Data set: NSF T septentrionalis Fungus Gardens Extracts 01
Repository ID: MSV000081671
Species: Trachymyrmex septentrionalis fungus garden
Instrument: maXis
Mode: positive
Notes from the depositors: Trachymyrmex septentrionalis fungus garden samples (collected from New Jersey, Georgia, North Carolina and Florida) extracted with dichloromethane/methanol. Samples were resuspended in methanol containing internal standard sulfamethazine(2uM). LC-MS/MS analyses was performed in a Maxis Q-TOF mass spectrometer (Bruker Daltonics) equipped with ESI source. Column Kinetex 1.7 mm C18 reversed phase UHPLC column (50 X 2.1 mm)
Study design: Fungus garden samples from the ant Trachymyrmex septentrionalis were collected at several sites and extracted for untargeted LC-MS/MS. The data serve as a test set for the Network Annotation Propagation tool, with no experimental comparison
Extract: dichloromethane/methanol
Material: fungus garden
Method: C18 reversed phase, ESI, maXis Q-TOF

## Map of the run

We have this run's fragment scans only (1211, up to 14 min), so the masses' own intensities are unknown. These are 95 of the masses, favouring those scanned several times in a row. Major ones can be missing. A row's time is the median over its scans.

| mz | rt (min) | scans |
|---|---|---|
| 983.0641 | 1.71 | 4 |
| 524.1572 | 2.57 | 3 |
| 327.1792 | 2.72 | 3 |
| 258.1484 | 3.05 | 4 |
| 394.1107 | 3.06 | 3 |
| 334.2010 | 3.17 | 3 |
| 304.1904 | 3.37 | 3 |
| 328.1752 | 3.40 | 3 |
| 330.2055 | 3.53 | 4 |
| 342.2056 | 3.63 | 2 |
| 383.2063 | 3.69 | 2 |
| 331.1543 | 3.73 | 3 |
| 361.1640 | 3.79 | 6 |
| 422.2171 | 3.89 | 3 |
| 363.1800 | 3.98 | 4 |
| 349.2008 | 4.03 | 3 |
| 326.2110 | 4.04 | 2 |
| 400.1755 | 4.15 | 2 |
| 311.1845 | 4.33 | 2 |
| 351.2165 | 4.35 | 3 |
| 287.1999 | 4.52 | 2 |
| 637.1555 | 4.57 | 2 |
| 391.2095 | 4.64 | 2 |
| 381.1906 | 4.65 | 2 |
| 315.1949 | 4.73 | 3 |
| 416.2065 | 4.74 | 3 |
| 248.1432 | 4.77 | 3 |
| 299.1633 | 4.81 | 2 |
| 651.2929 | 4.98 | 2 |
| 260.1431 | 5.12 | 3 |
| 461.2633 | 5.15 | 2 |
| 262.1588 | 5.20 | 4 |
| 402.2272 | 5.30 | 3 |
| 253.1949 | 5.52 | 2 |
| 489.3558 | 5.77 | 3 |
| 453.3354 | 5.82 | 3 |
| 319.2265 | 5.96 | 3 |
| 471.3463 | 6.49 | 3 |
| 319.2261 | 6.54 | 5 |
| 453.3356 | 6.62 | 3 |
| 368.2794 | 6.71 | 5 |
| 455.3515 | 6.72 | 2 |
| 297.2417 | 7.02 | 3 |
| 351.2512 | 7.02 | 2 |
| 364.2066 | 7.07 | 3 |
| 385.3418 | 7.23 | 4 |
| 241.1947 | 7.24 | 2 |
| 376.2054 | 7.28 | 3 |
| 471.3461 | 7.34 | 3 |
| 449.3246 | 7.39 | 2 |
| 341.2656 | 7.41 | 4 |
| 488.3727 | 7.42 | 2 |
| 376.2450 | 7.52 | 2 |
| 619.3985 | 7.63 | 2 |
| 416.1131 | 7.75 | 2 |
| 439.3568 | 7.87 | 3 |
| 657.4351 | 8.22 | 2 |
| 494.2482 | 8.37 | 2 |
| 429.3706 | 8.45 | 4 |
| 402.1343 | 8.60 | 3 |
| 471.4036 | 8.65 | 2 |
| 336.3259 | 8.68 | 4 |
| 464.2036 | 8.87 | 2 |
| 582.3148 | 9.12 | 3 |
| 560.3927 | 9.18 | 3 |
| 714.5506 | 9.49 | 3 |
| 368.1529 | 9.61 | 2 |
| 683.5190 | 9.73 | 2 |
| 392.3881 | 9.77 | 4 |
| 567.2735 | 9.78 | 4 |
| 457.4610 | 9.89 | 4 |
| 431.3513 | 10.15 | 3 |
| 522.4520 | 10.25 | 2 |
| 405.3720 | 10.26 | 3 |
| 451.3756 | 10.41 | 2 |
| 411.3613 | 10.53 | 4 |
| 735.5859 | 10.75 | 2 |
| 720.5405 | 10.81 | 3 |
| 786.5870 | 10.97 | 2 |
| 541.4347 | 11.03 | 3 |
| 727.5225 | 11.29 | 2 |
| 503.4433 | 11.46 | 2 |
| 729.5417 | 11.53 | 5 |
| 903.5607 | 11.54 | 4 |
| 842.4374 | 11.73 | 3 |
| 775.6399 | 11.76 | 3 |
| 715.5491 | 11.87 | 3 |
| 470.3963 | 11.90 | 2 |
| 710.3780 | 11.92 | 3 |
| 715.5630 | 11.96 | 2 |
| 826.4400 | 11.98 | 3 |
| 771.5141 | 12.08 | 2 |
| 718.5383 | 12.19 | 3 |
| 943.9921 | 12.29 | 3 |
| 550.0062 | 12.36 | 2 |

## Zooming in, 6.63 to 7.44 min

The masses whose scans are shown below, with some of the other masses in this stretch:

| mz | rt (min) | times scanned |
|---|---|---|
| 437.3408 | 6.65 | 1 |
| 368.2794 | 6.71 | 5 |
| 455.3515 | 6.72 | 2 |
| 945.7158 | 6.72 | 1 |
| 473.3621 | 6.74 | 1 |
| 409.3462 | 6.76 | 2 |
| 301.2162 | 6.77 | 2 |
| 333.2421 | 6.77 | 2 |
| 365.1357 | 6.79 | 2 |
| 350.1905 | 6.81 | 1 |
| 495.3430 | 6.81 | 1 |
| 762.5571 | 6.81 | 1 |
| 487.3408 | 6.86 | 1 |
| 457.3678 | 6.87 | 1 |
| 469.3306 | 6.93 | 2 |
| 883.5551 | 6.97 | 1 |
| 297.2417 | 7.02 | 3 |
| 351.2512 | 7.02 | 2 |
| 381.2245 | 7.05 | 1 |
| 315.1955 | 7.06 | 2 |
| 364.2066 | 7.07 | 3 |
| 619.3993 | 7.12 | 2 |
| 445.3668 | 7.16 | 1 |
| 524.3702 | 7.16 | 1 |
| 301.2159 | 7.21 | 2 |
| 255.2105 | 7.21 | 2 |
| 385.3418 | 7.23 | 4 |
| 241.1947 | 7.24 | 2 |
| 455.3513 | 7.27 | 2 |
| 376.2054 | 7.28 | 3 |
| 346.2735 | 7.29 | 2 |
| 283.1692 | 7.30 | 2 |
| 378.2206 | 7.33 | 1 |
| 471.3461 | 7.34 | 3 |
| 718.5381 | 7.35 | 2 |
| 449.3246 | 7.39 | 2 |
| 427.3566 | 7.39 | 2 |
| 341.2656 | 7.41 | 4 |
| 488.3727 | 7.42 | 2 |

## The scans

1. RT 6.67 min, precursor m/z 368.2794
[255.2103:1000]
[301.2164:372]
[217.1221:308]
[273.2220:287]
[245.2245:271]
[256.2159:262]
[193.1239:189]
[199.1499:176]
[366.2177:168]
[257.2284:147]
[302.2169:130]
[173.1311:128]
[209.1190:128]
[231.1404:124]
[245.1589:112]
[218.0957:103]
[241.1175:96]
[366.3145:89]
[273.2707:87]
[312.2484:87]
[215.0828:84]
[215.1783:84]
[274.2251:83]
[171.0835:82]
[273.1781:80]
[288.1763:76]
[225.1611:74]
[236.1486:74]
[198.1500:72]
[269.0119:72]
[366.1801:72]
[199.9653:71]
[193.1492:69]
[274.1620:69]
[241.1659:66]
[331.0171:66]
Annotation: Ion formula C21H38NO4+; adduct and structure open.

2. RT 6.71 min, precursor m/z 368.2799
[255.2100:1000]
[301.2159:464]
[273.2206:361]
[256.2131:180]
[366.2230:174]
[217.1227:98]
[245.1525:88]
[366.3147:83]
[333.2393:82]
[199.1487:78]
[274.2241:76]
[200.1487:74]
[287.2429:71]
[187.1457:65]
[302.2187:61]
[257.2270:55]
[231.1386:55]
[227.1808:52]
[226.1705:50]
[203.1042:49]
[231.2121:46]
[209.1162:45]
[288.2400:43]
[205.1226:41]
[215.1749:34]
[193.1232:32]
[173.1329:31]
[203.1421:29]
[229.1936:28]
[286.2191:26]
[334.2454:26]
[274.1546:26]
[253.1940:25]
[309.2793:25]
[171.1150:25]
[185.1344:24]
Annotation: Ion formula C21H38NO4+; adduct and structure open. This scan alone may not settle the call. Confidence 0.95.
Peak formulas, by exact mass: 199.1487: C15H19+; 209.1162: C12H17O3+; 255.2100: C19H27+; 257.2270: C19H29+; 273.2206: C19H29O+; 301.2159: C20H29O2+

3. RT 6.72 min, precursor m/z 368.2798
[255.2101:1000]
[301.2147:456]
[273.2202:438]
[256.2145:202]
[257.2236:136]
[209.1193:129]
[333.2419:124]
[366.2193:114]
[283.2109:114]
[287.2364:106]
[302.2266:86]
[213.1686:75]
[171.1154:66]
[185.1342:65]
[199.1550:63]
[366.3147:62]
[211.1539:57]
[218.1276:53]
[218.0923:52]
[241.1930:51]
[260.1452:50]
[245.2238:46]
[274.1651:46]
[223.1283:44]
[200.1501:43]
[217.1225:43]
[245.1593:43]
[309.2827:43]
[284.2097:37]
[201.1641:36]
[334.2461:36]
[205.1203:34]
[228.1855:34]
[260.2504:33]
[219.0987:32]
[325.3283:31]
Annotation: Likely formula C21H34O4 ([M+NH4]+, ion C21H38NO4+). Confidence 0.95.
Peak formulas, by exact mass: 255.2101: C19H27+; 273.2202: C19H29O+; 287.2364: C20H31O+; 301.2147: C20H29O2+; 333.2419: C21H33O3+ loss of H2O + NH3

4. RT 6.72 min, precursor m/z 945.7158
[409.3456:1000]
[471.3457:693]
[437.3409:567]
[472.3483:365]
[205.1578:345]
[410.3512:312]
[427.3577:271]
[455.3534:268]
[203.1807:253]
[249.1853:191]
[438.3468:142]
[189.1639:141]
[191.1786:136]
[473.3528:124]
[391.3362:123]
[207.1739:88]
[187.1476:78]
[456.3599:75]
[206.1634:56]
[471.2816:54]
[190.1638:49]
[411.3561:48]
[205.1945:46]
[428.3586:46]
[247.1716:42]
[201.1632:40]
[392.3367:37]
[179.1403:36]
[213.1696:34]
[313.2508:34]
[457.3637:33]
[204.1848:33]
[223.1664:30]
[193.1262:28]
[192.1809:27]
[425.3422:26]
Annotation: Ion formula C60H97O8+; adduct and structure open. Confidence 0.97. Class: Prenol lipids.
Peak formulas, by exact mass: 187.1476: C14H19+; 189.1639: C14H21+; 191.1786: C14H23+; 205.1578: C14H21O+; 205.1945: C15H25+; 207.1739: C14H23O+; 249.1853: C16H25O2+; 391.3362: C29H43+; 409.3456: C29H45O+; 427.3577: C29H47O2+; 437.3409: C30H45O2+; 455.3534: C30H47O3+; 471.3457: C30H47O4+

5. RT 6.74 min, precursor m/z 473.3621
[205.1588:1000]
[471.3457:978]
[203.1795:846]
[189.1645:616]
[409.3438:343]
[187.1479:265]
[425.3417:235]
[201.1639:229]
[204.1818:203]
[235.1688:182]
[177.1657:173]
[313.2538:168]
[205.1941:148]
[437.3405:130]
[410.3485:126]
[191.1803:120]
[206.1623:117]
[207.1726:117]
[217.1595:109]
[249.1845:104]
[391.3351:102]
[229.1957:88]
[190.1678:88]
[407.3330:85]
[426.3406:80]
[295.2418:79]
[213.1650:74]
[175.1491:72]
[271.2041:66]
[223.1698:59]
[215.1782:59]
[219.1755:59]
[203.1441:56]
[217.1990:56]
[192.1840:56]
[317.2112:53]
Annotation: Tentatively Maslinic acid, CC1(C)CCC2(C(=O)O)CCC3(C)C(=CCC4C5(C)CC(O)C(O)C(C)(C)C5CCC43C)C2C1 or a related isomer (C30H48O4, [M+H]+). Confidence 0.56. Class: Prenol lipids.
Peak formulas, by exact mass: 187.1479: C14H19+; 189.1645: C14H21+; 201.1639: C15H21+; 203.1795: C15H23+; 205.1588: C14H21O+; 205.1941: C15H25+; 215.1782: C16H23+; 217.1595: C15H21O+; 223.1698: C14H23O2+; 229.1957: C17H25+; 235.1688: C15H23O2+; 249.1845: C16H25O2+; 271.2041: C19H27O+; 295.2418: C22H31+; 313.2538: C22H33O+; 317.2112: C20H29O3+; 391.3351: C29H43+; 425.3417: C29H45O2+ loss of CH4O2; 437.3405: C30H45O2+ loss of 2 H2O

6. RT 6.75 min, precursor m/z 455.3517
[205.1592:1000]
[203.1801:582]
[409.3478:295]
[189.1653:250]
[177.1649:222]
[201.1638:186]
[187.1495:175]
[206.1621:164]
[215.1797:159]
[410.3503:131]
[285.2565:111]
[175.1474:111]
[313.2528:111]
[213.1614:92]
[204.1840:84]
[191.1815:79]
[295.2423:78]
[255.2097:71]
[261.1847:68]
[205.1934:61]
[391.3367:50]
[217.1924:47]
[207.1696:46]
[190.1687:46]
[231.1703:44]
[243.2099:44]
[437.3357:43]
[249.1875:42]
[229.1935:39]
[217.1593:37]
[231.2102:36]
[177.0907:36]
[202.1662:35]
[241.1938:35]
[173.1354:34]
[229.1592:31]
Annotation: Comes out with scan 5, and the two masses fit one molecule, C30H48O4, as [M+H]+ there and [M+H-H2O]+ here. So this ion is probably C30H47O3+.
Peak formulas, by exact mass: 175.1474: C13H19+; 201.1638: C15H21+; 203.1801: C15H23+; 205.1592: C14H21O+; 215.1797: C16H23+; 243.2099: C18H27+; 255.2097: C19H27+; 261.1847: C17H25O2+; 285.2565: C21H33+; 295.2423: C22H31+; 313.2528: C22H33O+; 391.3367: C29H43+ loss of CH2O2 + H2O; 409.3478: C29H45O+ loss of CH2O2

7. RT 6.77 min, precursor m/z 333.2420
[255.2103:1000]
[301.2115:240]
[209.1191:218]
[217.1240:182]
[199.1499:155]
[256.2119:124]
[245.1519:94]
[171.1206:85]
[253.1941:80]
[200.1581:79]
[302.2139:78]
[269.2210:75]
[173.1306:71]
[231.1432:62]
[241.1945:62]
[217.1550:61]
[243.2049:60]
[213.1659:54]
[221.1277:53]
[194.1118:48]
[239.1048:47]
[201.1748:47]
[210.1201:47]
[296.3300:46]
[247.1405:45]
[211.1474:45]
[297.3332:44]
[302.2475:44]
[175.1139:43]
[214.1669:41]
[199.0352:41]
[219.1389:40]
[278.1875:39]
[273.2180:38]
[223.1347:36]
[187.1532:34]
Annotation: Comes out with scan 3, and together they fit one molecule, C21H34O4, as [M+NH4]+ there and [M+H-H2O]+ here. The ion is then C21H33O3+.
Peak formulas, by exact mass: 241.1945: C18H25+ loss of C3H8O3; 253.1941: C19H25+; 255.2103: C19H27+ loss of C2H6O3

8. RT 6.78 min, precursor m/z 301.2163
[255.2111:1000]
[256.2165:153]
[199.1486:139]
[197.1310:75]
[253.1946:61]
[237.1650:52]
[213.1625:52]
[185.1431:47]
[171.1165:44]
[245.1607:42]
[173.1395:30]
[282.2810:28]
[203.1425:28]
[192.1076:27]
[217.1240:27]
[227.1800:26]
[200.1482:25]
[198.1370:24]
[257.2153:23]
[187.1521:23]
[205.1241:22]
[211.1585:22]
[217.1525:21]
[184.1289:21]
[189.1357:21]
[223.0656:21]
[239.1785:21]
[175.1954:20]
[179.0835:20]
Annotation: Ion formula C20H29O2+; adduct and structure open. Confidence 0.97.
Peak formulas, by exact mass: 171.1165: C13H15+; 199.1486: C15H19+; 253.1946: C19H25+ loss of CH4O2; 255.2111: C19H27+ loss of CH2O2

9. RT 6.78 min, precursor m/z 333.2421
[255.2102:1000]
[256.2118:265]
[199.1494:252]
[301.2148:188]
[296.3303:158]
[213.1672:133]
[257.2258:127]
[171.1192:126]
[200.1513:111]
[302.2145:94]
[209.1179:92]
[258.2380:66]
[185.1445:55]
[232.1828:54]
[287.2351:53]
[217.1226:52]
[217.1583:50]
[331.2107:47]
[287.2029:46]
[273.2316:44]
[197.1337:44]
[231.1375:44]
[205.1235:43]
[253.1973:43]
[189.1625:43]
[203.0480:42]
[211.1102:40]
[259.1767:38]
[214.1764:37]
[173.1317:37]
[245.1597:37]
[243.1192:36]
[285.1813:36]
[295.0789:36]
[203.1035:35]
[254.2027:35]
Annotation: Comes out with scan 3, and the two masses fit one molecule, C21H34O4, as [M+NH4]+ there and [M+H-H2O]+ here. The ion is then C21H33O3+.
Peak formulas, by exact mass: 209.1179: C12H17O3+; 217.1226: C14H17O2+; 217.1583: C15H21O+; 231.1375: C15H19O2+; 255.2102: C19H27+ loss of C2H6O3; 257.2258: C19H29+ loss of C2H4O3; 301.2148: C20H29O2+ loss of CH4O

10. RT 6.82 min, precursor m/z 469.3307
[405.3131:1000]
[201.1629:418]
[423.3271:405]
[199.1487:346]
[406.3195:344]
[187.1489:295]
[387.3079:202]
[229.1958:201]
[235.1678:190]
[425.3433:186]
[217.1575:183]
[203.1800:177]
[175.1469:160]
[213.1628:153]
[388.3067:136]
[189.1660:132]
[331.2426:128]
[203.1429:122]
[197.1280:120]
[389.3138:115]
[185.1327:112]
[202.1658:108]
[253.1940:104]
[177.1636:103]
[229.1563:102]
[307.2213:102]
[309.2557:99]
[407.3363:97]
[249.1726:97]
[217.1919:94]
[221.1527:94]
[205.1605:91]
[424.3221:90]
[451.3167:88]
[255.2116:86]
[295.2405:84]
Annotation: Ion formula C30H45O4+; adduct and structure open. Confidence 0.99.
Peak formulas, by exact mass: 177.1636: C13H21+; 185.1327: C14H17+; 187.1489: C14H19+; 199.1487: C15H19+; 201.1629: C15H21+; 203.1429: C14H19O+; 203.1800: C15H23+; 213.1628: C16H21+; 217.1575: C15H21O+; 221.1527: C14H21O2+; 229.1958: C17H25+; 253.1940: C19H25+; 255.2116: C19H27+; 295.2405: C22H31+; 405.3131: C29H41O+ loss of CH2O2 + H2O; 423.3271: C29H43O2+ loss of CH2O2

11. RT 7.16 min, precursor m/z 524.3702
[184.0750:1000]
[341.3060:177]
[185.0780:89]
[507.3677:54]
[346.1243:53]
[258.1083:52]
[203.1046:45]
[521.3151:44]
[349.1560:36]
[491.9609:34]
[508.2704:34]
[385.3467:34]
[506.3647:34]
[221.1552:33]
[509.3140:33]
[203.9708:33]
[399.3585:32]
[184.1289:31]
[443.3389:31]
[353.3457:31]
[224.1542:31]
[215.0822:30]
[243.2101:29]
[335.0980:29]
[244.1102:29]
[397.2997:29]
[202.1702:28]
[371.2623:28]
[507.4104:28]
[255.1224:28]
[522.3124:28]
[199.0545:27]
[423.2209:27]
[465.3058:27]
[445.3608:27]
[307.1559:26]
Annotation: Ion formula C26H55NO7P+; adduct and structure open. Confidence 0.99. Class: Glycerophospholipids.
Peak formulas, by exact mass: 184.0750: C12H10NO+; 341.3060: C21H41O3+

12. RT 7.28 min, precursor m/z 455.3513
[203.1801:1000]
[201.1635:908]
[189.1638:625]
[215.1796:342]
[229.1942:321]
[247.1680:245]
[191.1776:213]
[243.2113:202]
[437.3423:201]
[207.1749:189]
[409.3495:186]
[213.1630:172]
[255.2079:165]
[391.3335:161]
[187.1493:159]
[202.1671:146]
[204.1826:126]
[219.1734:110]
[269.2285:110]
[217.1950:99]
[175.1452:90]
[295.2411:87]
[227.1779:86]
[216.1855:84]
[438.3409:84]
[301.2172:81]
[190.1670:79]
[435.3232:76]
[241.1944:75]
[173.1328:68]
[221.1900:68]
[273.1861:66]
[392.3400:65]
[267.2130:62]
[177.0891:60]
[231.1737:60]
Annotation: Ion formula C30H47O3+; adduct and structure open. Confidence 1.00.
Peak formulas, by exact mass: 173.1328: C13H17+; 189.1638: C14H21+; 201.1635: C15H21+; 203.1801: C15H23+; 207.1749: C14H23O+; 213.1630: C16H21+; 215.1796: C16H23+; 217.1950: C16H25+; 219.1734: C15H23O+; 221.1900: C15H25O+; 229.1942: C17H25+; 231.1737: C16H23O+; 241.1944: C18H25+; 243.2113: C18H27+; 247.1680: C16H23O2+; 295.2411: C22H31+; 301.2172: C20H29O2+; 437.3423: C30H45O2+ loss of H2O

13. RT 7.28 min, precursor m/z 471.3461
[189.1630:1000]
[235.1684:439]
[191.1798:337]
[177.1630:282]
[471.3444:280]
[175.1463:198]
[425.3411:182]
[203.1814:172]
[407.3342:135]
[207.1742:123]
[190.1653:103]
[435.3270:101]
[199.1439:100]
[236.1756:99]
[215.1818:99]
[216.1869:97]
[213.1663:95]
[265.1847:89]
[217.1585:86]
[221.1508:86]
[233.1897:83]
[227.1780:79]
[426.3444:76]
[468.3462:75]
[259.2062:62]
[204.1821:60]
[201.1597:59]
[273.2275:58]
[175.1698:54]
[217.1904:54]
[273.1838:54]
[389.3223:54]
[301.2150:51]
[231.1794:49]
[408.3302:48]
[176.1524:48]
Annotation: Likely formula C30H46O4 ([M+H]+, ion C30H47O4+). Confidence 0.95. Class: Prenol lipids.
Peak formulas, by exact mass: 175.1698: C10H23O2+; 177.1630: C13H21+; 189.1630: C14H21+; 191.1798: C14H23+; 207.1742: C14H23O+; 217.1585: C15H21O+; 233.1897: C16H25O+; 235.1684: C15H23O2+; 259.2062: C18H27O+; 273.1838: C18H25O2+; 301.2150: C20H29O2+; 425.3411: C29H45O2+ loss of CH2O2; 435.3270: C30H43O2+ loss of 2 H2O; 471.3444: C30H47O4+ precursor

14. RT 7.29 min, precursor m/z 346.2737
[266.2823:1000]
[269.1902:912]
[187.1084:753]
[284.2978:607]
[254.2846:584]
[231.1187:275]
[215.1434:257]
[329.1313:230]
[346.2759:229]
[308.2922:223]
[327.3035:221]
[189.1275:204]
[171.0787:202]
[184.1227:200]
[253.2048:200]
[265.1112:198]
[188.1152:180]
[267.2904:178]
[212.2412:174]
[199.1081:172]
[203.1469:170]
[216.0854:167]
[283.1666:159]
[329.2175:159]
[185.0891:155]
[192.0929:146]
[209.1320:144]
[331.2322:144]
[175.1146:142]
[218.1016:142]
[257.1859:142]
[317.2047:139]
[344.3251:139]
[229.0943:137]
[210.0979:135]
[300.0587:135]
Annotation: Ion formula probably C22H36NO2+. Some main peaks are unassigned, so the spectrum may be mixed.

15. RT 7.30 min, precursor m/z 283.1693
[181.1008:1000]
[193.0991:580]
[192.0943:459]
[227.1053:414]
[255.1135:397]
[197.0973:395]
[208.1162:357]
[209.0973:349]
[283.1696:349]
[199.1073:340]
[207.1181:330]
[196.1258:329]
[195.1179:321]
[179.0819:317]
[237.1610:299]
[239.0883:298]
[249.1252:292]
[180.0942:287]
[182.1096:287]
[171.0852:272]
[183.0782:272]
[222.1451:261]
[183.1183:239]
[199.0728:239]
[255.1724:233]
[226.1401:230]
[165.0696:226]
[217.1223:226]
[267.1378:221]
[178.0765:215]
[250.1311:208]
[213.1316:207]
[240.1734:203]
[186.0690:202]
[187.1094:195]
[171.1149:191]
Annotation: Ion formula probably C19H23O2+.

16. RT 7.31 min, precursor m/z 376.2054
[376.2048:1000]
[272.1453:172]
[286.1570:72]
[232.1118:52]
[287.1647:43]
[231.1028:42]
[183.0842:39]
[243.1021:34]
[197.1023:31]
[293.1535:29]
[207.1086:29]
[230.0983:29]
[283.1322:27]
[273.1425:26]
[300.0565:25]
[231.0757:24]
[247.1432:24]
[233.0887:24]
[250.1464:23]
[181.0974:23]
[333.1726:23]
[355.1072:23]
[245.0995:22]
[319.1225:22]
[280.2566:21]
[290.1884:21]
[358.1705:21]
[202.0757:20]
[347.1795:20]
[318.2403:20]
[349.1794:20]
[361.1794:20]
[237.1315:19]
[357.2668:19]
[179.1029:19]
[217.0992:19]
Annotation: Tentative formulas, best first: C20H30N3O2S+, score 0.08.

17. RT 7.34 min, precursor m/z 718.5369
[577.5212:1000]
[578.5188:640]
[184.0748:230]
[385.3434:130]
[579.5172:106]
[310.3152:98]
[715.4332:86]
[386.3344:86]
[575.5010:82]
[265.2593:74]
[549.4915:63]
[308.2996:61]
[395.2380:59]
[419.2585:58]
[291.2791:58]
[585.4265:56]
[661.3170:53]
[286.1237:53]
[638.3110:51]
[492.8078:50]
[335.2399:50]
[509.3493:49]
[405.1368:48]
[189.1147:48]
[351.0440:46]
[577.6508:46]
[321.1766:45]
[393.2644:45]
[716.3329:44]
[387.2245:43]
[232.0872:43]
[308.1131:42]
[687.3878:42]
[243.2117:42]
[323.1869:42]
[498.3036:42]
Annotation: Ion formula C39H77NO8P+; adduct and structure open. Confidence 1.00. Class: Glycerophospholipids.
Peak formulas, by exact mass: 184.0748: C12H10NO+; 393.2644: C23H37O5+; 575.5010: C37H67O4+; 577.5212: C37H69O4+; 585.4265: C33H62O6P+

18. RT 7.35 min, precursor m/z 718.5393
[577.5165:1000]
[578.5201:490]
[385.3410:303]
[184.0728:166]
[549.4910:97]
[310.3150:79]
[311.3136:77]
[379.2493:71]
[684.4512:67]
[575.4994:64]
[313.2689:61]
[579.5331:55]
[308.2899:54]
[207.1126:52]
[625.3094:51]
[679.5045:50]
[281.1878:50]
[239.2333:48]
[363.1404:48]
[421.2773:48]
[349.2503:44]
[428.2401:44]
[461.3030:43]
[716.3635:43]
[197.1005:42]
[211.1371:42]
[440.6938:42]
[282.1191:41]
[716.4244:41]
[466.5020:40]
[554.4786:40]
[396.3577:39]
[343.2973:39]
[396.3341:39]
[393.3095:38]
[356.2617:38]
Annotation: Ion formula C39H77NO8P+; adduct and structure open. Confidence 1.00. Class: Glycerophospholipids.
Peak formulas, by exact mass: 184.0728: C5H15NO4P+; 281.1878: C13H30O4P+; 349.2503: C18H38O4P+; 379.2493: C22H35O5+; 428.2401: C18H39NO8P+; 461.3030: C24H46O6P+; 577.5165: C37H69O4+; 579.5331: C37H71O4+

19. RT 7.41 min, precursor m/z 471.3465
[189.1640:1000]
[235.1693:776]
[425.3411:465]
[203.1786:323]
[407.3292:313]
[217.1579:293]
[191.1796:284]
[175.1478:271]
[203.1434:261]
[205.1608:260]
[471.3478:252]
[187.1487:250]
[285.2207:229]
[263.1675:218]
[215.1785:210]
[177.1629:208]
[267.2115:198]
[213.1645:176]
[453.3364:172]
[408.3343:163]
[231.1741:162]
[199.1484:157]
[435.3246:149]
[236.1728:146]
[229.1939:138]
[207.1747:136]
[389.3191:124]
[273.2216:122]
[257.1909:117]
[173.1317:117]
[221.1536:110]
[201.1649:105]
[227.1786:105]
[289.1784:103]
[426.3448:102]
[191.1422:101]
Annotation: Ion formula C30H47O4+; adduct and structure open. Confidence 1.00.
Peak formulas, by exact mass: 173.1317: C13H17+; 175.1478: C13H19+; 177.1629: C13H21+; 187.1487: C14H19+; 189.1640: C14H21+; 191.1422: C13H19O+; 191.1796: C14H23+; 199.1484: C15H19+; 203.1434: C14H19O+; 203.1786: C15H23+; 207.1747: C14H23O+; 213.1645: C16H21+; 215.1785: C16H23+; 217.1579: C15H21O+; 221.1536: C14H21O2+; 227.1786: C17H23+; 229.1939: C17H25+; 231.1741: C16H23O+; 235.1693: C15H23O2+; 257.1909: C18H25O+; 267.2115: C20H27+; 273.2216: C19H29O+; 285.2207: C20H29O+; 289.1784: C18H25O3+; 389.3191: C29H41+; 407.3292: C29H43O+ loss of CH2O2 + H2O; 425.3411: C29H45O2+ loss of CH2O2; 435.3246: C30H43O2+ loss of 2 H2O; 453.3364: C30H45O3+ loss of H2O; 471.3478: C30H47O4+ precursor

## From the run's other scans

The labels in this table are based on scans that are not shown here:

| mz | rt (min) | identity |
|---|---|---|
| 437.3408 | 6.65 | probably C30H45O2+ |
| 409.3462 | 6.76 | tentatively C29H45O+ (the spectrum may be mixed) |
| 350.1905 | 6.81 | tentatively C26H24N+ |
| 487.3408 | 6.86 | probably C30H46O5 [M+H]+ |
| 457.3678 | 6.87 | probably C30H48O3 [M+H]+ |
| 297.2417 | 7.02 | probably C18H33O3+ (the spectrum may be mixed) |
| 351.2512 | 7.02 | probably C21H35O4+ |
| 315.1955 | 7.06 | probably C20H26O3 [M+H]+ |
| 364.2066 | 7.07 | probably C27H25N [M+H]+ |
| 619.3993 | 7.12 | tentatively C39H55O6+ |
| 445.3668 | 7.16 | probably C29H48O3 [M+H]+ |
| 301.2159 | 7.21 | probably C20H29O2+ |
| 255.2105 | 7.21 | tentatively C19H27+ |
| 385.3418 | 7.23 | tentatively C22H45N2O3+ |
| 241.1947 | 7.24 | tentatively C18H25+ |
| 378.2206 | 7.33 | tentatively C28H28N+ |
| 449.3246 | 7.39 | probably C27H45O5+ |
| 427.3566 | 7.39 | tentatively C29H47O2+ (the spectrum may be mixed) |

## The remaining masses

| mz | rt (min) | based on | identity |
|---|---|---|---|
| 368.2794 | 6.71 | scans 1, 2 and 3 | probably C21H34O4 [M+NH4]+ |
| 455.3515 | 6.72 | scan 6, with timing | probably [M+H-H2O]+ of the molecule that gives 473.3621 (tentatively Maslinic acid or an isomer) |
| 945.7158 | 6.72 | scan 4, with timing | probably [2M+H]+ of the molecule that gives 473.3621 (tentatively Maslinic acid or an isomer) |
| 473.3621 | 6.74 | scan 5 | tentatively Maslinic acid or an isomer, C30H48O4 [M+H]+ |
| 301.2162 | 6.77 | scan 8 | C20H29O2+ |
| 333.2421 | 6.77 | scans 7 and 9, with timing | probably [M+H-H2O]+ of the molecule that gives 368.2794 (C21H34O4) |
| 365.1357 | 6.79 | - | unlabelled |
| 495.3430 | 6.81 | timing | probably [M+Na]+ of the molecule that gives 473.3621 (tentatively Maslinic acid or an isomer) |
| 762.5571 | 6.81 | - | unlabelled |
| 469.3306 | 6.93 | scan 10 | C30H45O4+ |
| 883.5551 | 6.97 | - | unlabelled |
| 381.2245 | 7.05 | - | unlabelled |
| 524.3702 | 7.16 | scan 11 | C26H55NO7P+ |
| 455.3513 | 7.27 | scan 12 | C30H47O3+ |
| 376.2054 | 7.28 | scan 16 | unlabelled |
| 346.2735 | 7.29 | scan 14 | tentatively C22H36NO2+ (the spectrum may be mixed) |
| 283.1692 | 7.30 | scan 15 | tentatively C19H23O2+ |
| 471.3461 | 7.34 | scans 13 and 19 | probably C30H46O4 [M+H]+ |
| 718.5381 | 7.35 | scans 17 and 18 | C39H77NO8P+ |
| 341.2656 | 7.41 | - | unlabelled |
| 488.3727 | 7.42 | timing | probably [M+NH4]+ of the molecule that gives 471.3461 (C30H46O4) |

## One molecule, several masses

- At 6.71 min, 2 masses probably come from one molecule, C21H34O4: 368.2794 [M+NH4]+ and 333.2421 [M+H-H2O]+.
- At 6.74 min, 4 masses probably come from one molecule, tentatively Maslinic acid or an isomer (C30H48O4): 473.3621 [M+H]+, 495.3430 [M+Na]+, 455.3515 [M+H-H2O]+ and 945.7158 [2M+H]+.
- At 7.34 min, 2 masses probably come from one molecule, C30H46O4: 471.3461 [M+H]+ and 488.3727 [M+NH4]+.